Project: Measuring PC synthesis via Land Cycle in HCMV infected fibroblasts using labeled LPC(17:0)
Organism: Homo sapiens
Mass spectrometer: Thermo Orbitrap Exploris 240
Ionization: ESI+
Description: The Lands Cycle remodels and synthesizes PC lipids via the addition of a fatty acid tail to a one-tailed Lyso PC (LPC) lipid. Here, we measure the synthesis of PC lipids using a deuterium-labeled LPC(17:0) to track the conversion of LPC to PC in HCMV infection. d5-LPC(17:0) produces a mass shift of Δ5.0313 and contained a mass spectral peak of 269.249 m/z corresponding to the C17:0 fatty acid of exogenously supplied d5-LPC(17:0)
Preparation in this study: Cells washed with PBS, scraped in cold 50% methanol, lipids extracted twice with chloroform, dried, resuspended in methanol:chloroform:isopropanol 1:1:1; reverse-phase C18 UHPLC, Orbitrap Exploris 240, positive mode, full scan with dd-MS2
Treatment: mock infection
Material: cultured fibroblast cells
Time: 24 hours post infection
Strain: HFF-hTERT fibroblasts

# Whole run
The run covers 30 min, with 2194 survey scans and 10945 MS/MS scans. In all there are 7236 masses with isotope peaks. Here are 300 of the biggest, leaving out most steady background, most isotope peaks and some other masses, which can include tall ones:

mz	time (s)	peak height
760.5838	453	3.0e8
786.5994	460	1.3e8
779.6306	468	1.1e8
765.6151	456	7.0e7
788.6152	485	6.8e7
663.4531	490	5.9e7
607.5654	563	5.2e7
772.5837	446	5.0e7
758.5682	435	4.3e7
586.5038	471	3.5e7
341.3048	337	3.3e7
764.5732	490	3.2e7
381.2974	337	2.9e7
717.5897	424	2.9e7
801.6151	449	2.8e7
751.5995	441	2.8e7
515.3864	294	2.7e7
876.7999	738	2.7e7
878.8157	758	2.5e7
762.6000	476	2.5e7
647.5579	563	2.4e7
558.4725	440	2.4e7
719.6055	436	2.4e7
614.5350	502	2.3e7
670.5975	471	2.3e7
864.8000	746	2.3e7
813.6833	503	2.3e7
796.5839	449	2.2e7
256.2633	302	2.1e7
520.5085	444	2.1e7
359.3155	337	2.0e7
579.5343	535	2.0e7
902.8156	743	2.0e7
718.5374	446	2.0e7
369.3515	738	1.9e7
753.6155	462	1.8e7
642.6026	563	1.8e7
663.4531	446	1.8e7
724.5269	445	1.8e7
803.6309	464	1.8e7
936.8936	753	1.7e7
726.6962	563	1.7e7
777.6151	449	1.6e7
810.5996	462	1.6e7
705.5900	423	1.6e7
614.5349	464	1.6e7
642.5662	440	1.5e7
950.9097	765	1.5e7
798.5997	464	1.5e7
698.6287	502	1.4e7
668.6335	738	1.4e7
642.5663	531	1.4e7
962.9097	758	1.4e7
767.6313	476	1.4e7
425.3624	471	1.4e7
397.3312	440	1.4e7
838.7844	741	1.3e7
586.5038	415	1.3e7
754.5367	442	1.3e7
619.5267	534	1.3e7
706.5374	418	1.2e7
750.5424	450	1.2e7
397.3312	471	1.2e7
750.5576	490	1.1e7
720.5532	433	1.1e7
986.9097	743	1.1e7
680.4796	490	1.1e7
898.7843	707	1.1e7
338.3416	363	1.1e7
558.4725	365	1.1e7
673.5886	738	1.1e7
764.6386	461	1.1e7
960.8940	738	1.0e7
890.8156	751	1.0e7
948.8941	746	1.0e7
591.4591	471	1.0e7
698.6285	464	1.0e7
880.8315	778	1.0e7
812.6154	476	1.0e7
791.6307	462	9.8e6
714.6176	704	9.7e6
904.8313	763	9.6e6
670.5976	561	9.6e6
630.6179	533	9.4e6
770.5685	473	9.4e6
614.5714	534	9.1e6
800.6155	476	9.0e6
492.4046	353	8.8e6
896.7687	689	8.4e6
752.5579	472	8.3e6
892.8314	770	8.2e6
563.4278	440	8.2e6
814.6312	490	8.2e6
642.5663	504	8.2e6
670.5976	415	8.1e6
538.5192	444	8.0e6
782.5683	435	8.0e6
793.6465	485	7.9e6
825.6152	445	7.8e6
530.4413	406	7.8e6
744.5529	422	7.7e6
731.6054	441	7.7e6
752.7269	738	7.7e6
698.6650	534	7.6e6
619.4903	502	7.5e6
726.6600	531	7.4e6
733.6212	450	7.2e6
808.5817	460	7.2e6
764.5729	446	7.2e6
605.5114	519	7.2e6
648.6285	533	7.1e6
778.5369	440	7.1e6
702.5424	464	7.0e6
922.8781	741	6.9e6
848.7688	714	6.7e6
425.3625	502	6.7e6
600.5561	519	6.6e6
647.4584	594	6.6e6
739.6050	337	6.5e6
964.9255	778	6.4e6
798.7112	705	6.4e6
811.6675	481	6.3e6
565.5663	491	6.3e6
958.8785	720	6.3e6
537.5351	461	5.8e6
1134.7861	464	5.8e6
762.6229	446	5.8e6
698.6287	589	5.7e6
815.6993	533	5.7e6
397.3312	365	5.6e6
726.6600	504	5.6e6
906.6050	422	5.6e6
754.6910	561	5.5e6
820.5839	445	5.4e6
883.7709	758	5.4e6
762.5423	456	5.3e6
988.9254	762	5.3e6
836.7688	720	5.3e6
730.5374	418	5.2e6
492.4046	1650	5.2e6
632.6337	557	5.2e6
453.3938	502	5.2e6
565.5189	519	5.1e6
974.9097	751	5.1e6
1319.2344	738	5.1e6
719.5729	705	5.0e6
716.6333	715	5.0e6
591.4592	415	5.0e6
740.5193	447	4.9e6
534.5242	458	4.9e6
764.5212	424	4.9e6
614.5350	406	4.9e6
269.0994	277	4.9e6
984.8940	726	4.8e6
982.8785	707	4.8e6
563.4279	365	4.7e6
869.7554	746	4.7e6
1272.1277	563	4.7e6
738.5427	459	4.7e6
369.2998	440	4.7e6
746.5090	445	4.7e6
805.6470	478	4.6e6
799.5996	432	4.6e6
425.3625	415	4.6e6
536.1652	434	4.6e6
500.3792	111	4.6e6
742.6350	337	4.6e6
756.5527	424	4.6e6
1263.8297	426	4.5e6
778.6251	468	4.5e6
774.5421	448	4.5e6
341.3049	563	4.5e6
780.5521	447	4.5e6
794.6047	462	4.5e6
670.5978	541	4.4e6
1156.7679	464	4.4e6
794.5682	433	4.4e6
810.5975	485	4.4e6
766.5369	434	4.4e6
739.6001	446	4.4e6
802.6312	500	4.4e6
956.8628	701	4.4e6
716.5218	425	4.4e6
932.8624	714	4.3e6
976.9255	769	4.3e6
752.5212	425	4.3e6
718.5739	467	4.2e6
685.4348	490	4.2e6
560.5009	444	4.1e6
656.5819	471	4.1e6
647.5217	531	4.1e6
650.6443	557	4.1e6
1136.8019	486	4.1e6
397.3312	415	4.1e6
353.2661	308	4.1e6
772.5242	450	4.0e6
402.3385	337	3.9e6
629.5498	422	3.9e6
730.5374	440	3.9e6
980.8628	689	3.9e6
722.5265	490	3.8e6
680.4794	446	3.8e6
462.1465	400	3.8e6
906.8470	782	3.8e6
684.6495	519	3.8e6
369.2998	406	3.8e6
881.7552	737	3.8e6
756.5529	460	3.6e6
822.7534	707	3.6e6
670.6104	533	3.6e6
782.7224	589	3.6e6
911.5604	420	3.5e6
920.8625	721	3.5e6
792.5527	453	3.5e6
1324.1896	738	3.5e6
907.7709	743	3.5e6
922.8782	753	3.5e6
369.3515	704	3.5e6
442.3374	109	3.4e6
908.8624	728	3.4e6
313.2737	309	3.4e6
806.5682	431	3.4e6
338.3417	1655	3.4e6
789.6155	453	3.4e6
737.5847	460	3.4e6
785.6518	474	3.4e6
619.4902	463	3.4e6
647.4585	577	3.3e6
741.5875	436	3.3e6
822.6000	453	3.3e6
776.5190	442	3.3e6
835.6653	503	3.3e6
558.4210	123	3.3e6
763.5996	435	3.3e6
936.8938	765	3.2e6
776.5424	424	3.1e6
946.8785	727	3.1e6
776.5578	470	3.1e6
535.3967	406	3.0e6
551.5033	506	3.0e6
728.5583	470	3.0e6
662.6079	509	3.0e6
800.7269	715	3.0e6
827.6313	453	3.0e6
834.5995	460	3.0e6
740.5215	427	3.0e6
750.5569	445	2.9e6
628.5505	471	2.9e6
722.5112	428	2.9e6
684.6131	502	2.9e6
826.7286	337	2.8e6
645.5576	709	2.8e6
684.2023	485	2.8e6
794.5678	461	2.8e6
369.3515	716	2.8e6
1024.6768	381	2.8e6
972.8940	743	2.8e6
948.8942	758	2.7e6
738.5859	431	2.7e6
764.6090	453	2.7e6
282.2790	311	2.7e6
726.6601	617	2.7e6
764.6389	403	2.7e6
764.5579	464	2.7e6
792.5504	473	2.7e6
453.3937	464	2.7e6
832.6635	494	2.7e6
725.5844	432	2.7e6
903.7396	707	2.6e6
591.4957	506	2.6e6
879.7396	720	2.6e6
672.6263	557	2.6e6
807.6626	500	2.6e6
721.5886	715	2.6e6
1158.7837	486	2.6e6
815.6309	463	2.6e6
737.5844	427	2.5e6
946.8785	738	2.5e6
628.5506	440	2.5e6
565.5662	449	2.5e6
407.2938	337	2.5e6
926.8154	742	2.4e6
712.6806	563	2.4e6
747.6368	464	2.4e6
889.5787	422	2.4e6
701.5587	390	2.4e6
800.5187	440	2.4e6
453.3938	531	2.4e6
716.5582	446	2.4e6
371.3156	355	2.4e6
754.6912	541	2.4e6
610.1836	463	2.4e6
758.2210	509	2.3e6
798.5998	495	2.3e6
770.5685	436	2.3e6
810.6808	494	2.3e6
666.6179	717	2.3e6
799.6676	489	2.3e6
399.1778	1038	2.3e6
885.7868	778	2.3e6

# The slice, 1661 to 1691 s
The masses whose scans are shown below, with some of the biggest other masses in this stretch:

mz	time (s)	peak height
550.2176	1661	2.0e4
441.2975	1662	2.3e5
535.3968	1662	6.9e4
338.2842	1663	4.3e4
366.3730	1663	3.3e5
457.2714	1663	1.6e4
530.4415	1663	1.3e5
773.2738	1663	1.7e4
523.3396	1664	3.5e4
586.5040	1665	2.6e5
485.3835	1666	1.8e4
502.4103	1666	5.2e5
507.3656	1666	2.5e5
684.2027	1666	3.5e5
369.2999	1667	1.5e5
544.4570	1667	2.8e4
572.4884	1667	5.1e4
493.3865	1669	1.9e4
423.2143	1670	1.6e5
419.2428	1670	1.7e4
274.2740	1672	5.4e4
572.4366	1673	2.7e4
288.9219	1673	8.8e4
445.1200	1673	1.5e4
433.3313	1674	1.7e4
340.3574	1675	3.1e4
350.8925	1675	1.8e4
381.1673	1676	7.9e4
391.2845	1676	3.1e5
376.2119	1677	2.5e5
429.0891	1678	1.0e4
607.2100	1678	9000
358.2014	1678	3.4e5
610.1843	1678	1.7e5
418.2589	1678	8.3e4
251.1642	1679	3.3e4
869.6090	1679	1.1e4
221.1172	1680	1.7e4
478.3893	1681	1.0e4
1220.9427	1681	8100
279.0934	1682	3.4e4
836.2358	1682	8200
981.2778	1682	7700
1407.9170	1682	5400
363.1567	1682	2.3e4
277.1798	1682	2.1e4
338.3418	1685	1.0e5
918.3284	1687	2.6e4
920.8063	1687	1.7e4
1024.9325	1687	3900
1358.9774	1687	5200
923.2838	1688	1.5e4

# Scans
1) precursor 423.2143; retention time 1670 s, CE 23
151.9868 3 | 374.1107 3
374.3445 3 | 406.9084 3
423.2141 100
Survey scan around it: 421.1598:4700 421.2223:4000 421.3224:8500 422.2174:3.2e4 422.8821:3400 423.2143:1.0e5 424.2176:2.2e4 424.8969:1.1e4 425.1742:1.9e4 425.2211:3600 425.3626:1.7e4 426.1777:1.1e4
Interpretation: Tentative composition C24H32NaO5+. This ion alone may not settle the call.

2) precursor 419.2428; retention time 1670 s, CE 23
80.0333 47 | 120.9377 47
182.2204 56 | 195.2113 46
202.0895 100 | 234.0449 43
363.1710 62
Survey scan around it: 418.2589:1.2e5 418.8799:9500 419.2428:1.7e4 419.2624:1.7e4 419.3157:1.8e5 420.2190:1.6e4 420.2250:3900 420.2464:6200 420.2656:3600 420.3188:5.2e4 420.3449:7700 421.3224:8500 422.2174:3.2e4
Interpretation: Tentative composition C24H35O6+. This ion alone may not settle the call. Some main peaks are unassigned, so the spectrum may be mixed. The spectrum may be mixed.

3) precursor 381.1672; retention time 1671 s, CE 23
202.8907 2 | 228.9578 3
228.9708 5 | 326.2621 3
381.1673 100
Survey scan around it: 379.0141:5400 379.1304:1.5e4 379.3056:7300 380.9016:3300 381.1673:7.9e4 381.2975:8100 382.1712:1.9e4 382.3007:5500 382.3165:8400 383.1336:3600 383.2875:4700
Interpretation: Tentative composition C21H26NaO5+. This ion alone may not settle the call.

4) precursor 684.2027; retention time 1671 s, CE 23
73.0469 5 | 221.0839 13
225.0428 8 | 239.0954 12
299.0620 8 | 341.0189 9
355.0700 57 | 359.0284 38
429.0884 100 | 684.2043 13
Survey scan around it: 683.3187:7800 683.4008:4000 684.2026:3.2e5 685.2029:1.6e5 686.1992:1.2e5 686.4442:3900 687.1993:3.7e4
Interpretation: Likely siloxane background ion. Confidence 0.95.

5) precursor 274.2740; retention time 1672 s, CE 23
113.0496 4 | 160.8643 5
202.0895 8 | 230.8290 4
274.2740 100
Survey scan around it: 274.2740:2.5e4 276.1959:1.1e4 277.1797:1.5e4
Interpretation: Tentative composition C16H36NO2+.

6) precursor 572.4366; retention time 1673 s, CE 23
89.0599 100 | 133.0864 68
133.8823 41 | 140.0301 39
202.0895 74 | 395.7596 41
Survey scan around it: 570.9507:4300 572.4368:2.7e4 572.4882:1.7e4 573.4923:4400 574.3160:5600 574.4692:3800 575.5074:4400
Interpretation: Tentative composition C28H62NO10+.

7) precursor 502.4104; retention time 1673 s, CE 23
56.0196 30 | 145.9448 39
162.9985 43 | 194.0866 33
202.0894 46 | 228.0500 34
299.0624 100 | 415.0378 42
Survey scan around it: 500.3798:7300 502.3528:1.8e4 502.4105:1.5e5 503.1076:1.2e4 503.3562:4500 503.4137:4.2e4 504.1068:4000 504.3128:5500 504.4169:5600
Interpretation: Likely siloxane background ion. A better scan would help confirm this. Confidence 0.93.

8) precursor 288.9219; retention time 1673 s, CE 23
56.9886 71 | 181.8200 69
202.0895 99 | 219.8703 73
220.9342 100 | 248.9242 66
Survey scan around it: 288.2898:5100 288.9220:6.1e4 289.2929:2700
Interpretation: Likely inorganic or metal-containing ion. Confidence 0.65.

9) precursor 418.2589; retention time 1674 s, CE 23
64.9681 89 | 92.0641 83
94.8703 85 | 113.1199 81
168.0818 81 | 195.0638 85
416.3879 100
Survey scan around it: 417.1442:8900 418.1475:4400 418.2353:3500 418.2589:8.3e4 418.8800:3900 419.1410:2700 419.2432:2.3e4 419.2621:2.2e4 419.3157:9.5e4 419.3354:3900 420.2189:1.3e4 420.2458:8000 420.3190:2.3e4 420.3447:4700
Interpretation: Tentative composition C24H36NO5+. A better scan would help confirm this. Some main peaks are unassigned, so the spectrum may be mixed.

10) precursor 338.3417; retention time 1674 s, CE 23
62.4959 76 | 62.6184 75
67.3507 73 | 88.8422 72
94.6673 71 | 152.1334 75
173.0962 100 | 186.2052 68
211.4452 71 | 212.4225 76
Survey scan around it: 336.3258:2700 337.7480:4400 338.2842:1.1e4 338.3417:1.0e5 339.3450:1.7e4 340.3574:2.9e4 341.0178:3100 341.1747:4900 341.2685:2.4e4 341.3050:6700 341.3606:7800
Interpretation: Tentative composition C22H44NO+. Some main peaks are unassigned, so the spectrum may be mixed.

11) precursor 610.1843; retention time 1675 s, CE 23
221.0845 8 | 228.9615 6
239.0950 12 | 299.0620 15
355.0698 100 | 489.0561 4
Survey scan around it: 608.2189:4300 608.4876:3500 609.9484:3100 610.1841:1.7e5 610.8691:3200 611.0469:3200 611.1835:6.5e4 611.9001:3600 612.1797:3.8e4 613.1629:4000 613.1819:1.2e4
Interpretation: Likely siloxane background ion. Confidence 0.95.

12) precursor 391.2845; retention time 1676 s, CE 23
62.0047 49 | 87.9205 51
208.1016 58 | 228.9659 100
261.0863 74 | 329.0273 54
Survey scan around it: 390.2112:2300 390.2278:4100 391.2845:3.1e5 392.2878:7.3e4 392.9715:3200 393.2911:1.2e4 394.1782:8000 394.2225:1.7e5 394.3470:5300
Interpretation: Tentative composition C24H39O4+. This ion alone may not settle the call. Some main peaks are unassigned, so the spectrum may be mixed.

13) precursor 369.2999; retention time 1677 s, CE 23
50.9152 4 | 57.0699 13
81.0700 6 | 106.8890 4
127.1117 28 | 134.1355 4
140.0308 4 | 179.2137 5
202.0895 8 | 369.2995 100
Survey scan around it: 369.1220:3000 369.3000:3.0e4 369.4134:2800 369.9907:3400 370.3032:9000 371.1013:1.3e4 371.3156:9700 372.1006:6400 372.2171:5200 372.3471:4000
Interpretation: Tentative composition C22H41O4+. Confidence 0.81.
Structure candidates for C22H40O4 [M+H]+, most likely first: [2-(2-propylpentanoyloxy)cyclohexyl] 2-propylpentanoate, CCCC(CCC)C(=O)OC1CCCCC1OC(=O)C(CCC)CCC 12%; [3-(2-methylheptanoyloxy)cyclohexyl] 2-methylheptanoate, CCCCCC(C)C(=O)OC1CCCC(OC(=O)C(C)CCCCC)C1 8%; (4-octanoyloxycyclohexyl) octanoate, CCCCCCCC(=O)OC1CCC(OC(=O)CCCCCCC)CC1 8%; [2-(2-ethylhexanoyloxy)cyclohexyl] 2-ethylhexanoate, CCCCC(CC)C(=O)OC1CCCCC1OC(=O)C(CC)CCCC 7%; [2-(2-methylheptanoyloxy)cyclohexyl] 2-methylheptanoate, CCCCCC(C)C(=O)OC1CCCCC1OC(=O)C(C)CCCCC 7%; something else 58%
Peak formulas, by exact mass: m/z 57.0699 C4H9+; m/z 81.0700 C6H9+; m/z 127.1117 C8H15O+; m/z 369.2995 precursor

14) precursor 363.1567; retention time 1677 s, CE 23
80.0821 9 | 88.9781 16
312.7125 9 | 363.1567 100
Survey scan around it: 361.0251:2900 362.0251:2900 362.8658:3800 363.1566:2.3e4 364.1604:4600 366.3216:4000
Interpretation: Tentative composition C21H24NaO4+. This ion alone may not settle the call.

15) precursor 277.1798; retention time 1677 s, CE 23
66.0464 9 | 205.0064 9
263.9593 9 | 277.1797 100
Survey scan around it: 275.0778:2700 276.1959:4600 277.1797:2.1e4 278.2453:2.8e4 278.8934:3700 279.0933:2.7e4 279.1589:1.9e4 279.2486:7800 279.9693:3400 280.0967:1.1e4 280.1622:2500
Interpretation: Tentative composition C17H25O3+. A better scan would help confirm this.

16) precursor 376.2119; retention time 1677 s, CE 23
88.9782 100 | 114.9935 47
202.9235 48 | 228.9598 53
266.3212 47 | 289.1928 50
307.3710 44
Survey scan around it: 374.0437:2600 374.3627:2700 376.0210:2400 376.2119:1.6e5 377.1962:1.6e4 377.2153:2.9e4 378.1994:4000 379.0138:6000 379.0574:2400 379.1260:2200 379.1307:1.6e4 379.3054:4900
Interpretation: Tentative composition C21H30NO5+. A better scan would help confirm this. Some main peaks are unassigned, so the spectrum may be mixed.

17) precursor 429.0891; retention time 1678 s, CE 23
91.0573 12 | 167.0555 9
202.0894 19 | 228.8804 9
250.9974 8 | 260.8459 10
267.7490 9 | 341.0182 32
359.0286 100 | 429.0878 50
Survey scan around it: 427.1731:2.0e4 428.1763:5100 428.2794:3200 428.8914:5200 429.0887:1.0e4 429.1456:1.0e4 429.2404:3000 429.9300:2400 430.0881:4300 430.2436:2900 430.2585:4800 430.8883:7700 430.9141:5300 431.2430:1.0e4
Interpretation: Likely siloxane background ion. Confidence 0.95. The spectrum may be mixed.

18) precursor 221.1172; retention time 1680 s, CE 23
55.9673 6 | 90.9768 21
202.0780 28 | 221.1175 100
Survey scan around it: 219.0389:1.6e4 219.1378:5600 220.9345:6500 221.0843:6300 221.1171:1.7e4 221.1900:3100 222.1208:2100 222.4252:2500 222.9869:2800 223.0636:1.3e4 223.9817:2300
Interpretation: Tentative composition C13H17O3+. May be an in-source fragment.

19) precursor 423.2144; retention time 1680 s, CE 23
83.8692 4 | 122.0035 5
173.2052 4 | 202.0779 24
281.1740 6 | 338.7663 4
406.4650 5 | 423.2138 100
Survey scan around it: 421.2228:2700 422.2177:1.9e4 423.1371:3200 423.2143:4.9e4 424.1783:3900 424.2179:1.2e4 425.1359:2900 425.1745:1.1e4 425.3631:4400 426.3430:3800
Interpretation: Tentative composition C24H32NaO5+. This ion alone may not settle the call. Confidence 0.63.
Peak formulas, by exact mass: m/z 202.0779 C16H10+•; m/z 281.1740 C16H25O4+; m/z 423.2138 precursor

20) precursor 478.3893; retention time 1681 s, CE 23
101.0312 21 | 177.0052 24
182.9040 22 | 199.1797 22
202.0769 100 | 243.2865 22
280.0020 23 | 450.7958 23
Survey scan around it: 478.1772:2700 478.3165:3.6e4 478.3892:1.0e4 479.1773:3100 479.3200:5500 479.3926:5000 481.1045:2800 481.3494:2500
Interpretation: Tentative composition C29H52NO4+. A better scan would help confirm this. Some main peaks are unassigned, so the spectrum may be mixed. The spectrum may be mixed.

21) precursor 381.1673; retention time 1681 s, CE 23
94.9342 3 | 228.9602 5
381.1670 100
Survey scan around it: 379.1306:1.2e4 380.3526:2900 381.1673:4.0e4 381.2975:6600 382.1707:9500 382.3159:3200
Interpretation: Tentative composition C21H26NaO5+. This ion alone may not settle the call.

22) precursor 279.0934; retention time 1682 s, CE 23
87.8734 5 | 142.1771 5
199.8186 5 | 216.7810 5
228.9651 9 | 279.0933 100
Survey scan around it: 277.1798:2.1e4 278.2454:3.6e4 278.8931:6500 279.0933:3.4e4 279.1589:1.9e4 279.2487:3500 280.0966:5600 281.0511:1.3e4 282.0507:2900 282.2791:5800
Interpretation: Tentative composition C18H16OP+. A better scan would help confirm this.

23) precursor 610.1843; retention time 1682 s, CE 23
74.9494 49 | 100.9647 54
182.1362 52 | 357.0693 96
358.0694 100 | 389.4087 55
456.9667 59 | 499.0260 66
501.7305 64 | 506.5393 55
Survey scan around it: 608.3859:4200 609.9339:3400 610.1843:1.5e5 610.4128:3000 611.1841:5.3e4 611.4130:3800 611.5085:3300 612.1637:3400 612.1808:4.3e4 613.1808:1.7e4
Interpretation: Likely siloxane background ion. A better scan would help confirm this. Confidence 0.93.

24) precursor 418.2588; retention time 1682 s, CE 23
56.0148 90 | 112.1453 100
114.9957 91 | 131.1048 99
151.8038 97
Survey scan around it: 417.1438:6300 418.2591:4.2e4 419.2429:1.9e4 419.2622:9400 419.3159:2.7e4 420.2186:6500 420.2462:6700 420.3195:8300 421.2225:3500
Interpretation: Tentative composition C24H36NO5+. A better scan would help confirm this. Some main peaks are unassigned, so the spectrum may be mixed.

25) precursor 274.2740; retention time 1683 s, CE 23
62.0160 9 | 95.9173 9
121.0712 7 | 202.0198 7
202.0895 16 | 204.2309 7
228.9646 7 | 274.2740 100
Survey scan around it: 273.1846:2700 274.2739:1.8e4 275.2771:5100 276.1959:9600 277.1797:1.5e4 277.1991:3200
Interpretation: Tentative composition C16H36NO2+.

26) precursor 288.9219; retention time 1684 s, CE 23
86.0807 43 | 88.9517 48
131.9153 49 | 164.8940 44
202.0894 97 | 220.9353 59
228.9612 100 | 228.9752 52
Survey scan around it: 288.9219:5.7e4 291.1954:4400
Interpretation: Likely inorganic or metal-containing ion. Confidence 0.65.

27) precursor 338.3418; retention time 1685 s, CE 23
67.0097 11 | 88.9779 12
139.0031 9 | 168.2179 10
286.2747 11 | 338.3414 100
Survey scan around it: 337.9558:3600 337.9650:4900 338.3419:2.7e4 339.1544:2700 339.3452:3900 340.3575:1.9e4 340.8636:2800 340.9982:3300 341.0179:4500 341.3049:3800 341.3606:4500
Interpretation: Tentative composition C22H44NO+. A better scan would help confirm this.

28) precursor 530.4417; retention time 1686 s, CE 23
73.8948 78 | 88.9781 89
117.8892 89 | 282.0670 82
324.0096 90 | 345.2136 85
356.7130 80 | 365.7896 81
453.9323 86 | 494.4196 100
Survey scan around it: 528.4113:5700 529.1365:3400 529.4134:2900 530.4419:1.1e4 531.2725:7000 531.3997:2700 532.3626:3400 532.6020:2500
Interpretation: Tentative composition C30H60NO6+. Some main peaks are unassigned, so the spectrum may be mixed.

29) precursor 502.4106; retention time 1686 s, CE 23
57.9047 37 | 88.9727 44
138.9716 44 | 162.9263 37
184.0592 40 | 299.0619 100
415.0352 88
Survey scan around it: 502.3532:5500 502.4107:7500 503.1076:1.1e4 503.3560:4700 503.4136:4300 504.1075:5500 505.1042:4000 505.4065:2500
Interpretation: Likely siloxane background ion. A better scan would help confirm this. Confidence 0.93. The spectrum may be mixed.

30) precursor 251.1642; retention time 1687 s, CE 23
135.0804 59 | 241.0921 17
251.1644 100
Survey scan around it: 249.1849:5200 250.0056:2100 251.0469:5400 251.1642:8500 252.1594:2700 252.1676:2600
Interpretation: Composition C15H23O3+; not identified further. A better scan would help confirm this. Confidence 0.96.
Peak formulas, by exact mass: m/z 135.0804 C9H11O+; m/z 251.1644 precursor

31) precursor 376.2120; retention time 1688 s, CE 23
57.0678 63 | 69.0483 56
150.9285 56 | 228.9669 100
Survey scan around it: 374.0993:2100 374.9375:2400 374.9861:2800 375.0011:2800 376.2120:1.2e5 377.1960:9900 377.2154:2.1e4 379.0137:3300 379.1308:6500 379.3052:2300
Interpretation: Tentative composition C21H30NO5+. A better scan would help confirm this. Some main peaks are unassigned, so the spectrum may be mixed.

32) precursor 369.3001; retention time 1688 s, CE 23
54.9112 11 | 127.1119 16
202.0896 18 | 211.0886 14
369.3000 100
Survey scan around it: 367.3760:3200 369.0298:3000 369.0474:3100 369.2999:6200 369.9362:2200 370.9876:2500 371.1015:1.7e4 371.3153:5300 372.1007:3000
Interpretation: Tentative composition C22H41O4+. A better scan would help confirm this. The spectrum may be mixed.

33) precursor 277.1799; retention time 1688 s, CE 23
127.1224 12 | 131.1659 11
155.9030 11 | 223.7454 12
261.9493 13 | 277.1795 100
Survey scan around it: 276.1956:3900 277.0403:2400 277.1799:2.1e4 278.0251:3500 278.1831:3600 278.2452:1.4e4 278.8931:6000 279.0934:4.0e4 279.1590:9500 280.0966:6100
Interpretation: Tentative composition C17H25O3+. A better scan would help confirm this.

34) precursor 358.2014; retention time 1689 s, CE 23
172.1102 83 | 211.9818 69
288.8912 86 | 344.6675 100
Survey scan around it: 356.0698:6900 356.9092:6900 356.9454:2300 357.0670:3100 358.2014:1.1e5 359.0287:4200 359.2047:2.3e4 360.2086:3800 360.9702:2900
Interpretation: Tentative composition C21H28NO4+. Some main peaks are unassigned, so the spectrum may be mixed.

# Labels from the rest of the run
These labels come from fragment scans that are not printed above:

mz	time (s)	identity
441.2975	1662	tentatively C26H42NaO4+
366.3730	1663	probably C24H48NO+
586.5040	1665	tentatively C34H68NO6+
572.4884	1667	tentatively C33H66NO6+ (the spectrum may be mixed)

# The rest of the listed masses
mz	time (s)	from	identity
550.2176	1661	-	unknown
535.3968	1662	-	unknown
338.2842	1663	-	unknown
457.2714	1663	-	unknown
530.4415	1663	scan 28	tentatively C30H60NO6+ (the spectrum may be mixed)
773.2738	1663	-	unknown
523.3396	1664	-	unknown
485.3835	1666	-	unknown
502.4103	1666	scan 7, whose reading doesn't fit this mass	unknown
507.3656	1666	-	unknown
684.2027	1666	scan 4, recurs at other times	probably a siloxane background ion (perhaps background, or a peak's tail)
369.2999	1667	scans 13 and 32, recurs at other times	tentatively C22H41O4+ (perhaps background, or a peak's tail)
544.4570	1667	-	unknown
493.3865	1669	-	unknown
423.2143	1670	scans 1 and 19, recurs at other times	tentatively C24H32NaO5+ (perhaps background, or a peak's tail)
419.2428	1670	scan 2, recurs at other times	tentatively C24H35O6+ (the spectrum may be mixed) (perhaps background, or a peak's tail)
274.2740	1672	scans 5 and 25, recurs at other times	tentatively C16H36NO2+ (perhaps background, or a peak's tail)
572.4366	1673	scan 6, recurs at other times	tentatively C28H62NO10+ (perhaps background, or a peak's tail)
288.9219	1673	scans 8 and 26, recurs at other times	probably an inorganic or metal-containing ion (perhaps background, or a peak's tail)
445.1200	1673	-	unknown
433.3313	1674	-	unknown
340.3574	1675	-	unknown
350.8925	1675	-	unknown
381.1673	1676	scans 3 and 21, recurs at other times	tentatively C21H26NaO5+ (perhaps background, or a peak's tail)
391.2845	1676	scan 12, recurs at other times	tentatively C24H39O4+ (the spectrum may be mixed) (perhaps background, or a peak's tail)
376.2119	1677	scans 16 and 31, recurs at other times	tentatively C21H30NO5+ (the spectrum may be mixed) (perhaps background, or a peak's tail)
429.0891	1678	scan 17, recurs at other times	probably a siloxane background ion (perhaps background, or a peak's tail)
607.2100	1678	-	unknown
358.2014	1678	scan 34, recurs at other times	tentatively C21H28NO4+ (the spectrum may be mixed) (perhaps background, or a peak's tail)
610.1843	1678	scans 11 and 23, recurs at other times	probably a siloxane background ion (perhaps background, or a peak's tail)
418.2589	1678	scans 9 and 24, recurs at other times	tentatively C24H36NO5+ (the spectrum may be mixed) (perhaps background, or a peak's tail)
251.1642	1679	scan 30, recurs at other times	probably C15H23O3+ (perhaps background, or a peak's tail)
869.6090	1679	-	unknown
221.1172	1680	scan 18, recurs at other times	tentatively C13H17O3+ (perhaps background, or a peak's tail)
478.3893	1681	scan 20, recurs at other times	tentatively C29H52NO4+ (the spectrum may be mixed) (perhaps background, or a peak's tail)
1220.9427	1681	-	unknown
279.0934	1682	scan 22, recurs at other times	tentatively C18H16OP+ (perhaps background, or a peak's tail)
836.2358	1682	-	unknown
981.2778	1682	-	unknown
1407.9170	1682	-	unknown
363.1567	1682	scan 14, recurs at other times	tentatively C21H24NaO4+ (perhaps background, or a peak's tail)
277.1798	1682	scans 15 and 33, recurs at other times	tentatively C17H25O3+ (perhaps background, or a peak's tail)
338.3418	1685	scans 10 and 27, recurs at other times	tentatively C22H44NO+ (the spectrum may be mixed) (perhaps background, or a peak's tail)
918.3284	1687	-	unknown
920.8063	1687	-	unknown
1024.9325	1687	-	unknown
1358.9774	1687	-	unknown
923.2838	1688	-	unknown